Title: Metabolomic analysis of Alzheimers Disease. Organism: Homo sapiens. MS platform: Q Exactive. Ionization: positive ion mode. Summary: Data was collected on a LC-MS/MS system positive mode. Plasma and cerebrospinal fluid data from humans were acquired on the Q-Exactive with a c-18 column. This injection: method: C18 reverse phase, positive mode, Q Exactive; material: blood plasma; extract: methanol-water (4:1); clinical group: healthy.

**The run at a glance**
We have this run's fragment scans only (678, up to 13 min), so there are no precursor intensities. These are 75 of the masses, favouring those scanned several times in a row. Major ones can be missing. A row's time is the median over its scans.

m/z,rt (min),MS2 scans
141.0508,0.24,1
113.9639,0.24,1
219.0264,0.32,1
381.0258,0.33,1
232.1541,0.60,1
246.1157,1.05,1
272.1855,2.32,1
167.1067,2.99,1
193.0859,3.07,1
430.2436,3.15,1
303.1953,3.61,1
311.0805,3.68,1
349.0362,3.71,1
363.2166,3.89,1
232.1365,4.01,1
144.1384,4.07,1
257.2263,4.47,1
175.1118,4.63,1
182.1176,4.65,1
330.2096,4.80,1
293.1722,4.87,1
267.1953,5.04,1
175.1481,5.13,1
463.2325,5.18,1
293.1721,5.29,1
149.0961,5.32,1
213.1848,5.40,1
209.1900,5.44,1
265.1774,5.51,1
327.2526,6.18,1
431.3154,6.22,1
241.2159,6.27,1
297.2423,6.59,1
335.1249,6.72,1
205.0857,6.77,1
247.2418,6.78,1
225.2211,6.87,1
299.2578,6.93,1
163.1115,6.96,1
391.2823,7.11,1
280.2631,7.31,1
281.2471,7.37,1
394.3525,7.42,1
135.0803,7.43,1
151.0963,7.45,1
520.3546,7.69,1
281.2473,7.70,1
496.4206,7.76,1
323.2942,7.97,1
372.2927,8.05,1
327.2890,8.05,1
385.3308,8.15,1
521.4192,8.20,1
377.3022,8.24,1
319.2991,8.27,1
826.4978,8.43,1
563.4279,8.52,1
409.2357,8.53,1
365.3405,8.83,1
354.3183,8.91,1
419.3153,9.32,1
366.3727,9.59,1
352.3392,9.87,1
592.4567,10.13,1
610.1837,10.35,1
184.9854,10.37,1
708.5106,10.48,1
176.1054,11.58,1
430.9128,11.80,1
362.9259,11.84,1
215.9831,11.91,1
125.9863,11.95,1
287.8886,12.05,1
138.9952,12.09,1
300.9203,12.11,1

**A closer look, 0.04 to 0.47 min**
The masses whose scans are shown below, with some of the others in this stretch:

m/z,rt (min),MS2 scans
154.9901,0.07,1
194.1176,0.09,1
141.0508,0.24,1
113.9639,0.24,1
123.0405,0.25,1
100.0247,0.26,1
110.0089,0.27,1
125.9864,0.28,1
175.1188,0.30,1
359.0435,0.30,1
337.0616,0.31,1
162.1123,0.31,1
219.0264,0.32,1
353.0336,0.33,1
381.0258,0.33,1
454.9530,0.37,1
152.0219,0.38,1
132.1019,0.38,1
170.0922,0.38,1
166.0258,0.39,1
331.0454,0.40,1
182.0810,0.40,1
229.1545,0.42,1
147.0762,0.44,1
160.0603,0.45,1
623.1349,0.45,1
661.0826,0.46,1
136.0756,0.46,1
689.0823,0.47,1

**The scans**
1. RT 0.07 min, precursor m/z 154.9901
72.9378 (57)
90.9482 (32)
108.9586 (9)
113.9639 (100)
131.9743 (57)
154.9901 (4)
Reads as inorganic or metal-containing ion. (p = 0.80)

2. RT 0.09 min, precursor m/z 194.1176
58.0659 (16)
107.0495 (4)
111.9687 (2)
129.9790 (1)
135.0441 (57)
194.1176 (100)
[M]+ of C11H16NO2; best candidate, uncertain: (4-carboxyphenyl)methyl-trimethylazanium, C[N+](C)(C)Cc1ccc(C(=O)O)cc1. (p = 0.58).
Ranked candidates for C11H16NO2 [M]+:
  (4-carboxyphenyl)methyl-trimethylazanium, C[N+](C)(C)Cc1ccc(C(=O)O)cc1 (0.58)
  (3-carboxyphenyl)methyl-trimethylazanium, C[N+](C)(C)Cc1cccc(C(=O)O)c1 (0.06)
  not listed (0.36)
Peak formulas, by exact mass:
  58.0659 C3H8N+ (C8H8O2 lost)
  107.0495 C7H7O+ (C4H9NO lost)
  135.0441 C8H7O2+ (C3H9N lost)
  194.1176 precursor

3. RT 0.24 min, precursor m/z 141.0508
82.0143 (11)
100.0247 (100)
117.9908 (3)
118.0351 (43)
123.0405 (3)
Reads as magnesium adduct ion (MgC4H9N2O2+). (p = 0.76)

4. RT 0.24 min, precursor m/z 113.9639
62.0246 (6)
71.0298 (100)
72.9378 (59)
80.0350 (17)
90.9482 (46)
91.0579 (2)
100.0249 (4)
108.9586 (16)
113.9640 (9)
Reads as iron adduct ion (FeC2H4NO+). (p = 0.97)

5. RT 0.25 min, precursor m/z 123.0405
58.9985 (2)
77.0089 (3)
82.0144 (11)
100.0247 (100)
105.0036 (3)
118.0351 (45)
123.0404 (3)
Reads as magnesium adduct ion (MgC4H7N2O+). (p = 0.89)

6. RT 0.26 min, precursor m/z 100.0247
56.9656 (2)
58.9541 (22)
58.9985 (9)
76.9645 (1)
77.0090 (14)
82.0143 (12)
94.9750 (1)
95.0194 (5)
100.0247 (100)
Reads as magnesium adduct ion (MgC2H6NO2+). (p = 0.74)

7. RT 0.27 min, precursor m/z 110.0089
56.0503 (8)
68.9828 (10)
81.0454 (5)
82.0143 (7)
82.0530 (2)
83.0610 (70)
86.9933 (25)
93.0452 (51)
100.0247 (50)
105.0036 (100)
Reads as magnesium adduct ion (MgC3H4NO2+). (p = 0.80)

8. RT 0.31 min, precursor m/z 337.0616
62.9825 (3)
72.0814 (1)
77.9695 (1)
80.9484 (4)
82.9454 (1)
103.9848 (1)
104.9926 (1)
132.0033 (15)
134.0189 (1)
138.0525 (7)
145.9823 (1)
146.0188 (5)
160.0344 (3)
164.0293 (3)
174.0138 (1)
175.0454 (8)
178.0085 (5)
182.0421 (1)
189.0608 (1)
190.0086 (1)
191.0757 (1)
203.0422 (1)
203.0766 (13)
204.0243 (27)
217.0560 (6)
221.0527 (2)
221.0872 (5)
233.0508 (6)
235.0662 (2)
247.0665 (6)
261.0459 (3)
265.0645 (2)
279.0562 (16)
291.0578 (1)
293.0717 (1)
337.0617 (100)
Formula candidates: C16H14N2NaO3S+ 0.09. Low-mass fragments fit 72.0814 C4H10N+.

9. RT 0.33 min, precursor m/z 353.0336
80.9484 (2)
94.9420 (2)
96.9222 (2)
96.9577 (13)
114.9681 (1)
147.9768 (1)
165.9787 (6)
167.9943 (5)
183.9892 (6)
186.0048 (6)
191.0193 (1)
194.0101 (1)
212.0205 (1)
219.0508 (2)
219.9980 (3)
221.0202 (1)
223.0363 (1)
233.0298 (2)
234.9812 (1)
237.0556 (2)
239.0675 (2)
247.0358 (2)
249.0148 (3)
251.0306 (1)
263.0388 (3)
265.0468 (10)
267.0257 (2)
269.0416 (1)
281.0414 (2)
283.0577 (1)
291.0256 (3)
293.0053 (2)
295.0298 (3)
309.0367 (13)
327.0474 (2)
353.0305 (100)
Reads as metal adduct ion. (p = 0.55)

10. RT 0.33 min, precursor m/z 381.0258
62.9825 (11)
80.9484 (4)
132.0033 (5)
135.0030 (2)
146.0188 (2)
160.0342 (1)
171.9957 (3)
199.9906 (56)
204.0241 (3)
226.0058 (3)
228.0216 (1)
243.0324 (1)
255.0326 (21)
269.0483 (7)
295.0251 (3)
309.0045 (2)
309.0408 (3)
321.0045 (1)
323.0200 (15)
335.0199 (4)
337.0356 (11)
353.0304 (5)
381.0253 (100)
Ion formula probably C14H10ClF4N2O4+.

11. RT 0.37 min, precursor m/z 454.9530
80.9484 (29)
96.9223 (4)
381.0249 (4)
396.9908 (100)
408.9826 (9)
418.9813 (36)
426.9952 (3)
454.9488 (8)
Reads as inorganic or metal-containing ion. A better scan would help confirm this. (p = 0.51)

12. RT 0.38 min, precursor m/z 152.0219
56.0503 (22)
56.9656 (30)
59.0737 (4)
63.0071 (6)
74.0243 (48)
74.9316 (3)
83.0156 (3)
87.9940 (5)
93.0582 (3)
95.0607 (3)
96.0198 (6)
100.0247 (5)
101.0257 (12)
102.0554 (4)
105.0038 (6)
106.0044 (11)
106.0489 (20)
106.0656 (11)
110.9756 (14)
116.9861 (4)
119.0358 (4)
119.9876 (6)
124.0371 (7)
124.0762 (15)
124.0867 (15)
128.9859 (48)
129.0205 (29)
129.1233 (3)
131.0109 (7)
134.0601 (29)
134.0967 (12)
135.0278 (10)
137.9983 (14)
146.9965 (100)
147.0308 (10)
Low-mass fragments fit 96.0198 C3H2N3O+, 74.0243 C2H4NO2+.

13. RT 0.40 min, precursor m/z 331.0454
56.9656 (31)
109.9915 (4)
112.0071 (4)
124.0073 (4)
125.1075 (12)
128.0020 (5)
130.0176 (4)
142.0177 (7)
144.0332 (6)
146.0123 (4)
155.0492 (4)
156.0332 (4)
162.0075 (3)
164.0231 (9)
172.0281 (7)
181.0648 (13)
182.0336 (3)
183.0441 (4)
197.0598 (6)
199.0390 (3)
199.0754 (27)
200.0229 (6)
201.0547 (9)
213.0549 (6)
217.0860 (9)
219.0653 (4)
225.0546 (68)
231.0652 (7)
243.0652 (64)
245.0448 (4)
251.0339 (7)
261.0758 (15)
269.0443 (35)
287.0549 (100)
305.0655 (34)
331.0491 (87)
Reads as calcium adduct ion (CaC10H15N2O8+). A better scan would help confirm this. (p = 0.63)

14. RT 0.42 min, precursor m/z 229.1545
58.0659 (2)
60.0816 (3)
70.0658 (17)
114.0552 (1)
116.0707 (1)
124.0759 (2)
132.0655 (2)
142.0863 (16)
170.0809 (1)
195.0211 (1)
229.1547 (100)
[M]+ of C11H21N2O3, probably Tmap, CC(C(=O)N1CCCC1C(=O)[O-])[N+](C)(C)C. (p = 0.70). Class: Carboxylic acids and derivatives.
Ranked candidates for C11H20N2O3 [M]+:
  Tmap, CC(C(=O)N1CCCC1C(=O)[O-])[N+](C)(C)C (0.70)
  not listed (0.30)
Peak formulas, by exact mass:
  58.0659 C3H8N+ (C8H13NO3 lost)
  60.0816 C3H10N+ protonated trimethylamine
  70.0658 C4H8N+ pyrrolinium (proline/pyrrolidine immonium)
  114.0552 C5H8NO2+ (C6H13NO lost)
  124.0759 C7H10NO+ (C4H11NO2 lost)
  132.0655 C5H10NO3+ (C6H11N lost)
  142.0863 C7H12NO2+ (C4H9NO lost)
  170.0809 C8H12NO3+ (C3H9N lost)
  229.1547 precursor

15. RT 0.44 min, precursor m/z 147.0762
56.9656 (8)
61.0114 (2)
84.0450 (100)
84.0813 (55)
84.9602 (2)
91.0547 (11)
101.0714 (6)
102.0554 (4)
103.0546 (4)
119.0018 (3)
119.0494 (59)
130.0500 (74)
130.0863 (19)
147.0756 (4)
[M+H]+ of C5H10N2O3, probably Glutamine, NC(=O)CCC(N)C(=O)O. (p = 0.81). Class: Carboxylic acids and derivatives.
Ranked candidates for C5H10N2O3 [M+H]+:
  Glutamine, NC(=O)CCC(N)C(=O)O (0.81)
  not listed (0.19)
Peak formulas, by exact mass:
  84.0450 C4H6NO+ (CH5NO2 lost)
  101.0714 C4H9N2O+ (CH2O2 lost)
  130.0500 C5H8NO3+ (NH3 lost)
  147.0756 precursor

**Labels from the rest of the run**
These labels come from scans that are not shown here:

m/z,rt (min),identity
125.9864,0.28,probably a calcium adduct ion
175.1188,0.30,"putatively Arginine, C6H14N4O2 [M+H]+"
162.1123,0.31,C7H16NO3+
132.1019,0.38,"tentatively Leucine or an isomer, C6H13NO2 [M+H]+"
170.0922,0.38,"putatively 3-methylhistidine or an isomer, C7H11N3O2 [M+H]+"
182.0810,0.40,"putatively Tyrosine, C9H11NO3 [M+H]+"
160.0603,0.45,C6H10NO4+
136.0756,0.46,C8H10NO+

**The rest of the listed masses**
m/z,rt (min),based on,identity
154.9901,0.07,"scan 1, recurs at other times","probably an inorganic or metal-containing ion (perhaps background, or a peak's tail)"
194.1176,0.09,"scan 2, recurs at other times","tentatively (4-carboxyphenyl)methyl-trimethylazanium, C11H16NO2 [M]+, usually a lab contaminant (perhaps background, or a peak's tail)"
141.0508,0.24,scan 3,probably a magnesium adduct ion
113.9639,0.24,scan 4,probably an iron adduct ion
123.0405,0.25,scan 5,probably a magnesium adduct ion
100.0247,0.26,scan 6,probably a magnesium adduct ion
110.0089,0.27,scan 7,probably a magnesium adduct ion
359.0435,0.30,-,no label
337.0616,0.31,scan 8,no label
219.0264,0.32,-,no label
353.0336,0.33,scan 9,probably a metal adduct ion
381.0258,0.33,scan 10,tentatively C14H10ClF4N2O4+
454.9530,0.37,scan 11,probably an inorganic or metal-containing ion
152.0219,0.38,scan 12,no label
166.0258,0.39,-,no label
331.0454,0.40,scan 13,probably a calcium adduct ion
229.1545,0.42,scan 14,"likely Tmap, C11H21N2O3 [M]+"
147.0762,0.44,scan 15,"likely Glutamine, C5H10N2O3 [M+H]+"
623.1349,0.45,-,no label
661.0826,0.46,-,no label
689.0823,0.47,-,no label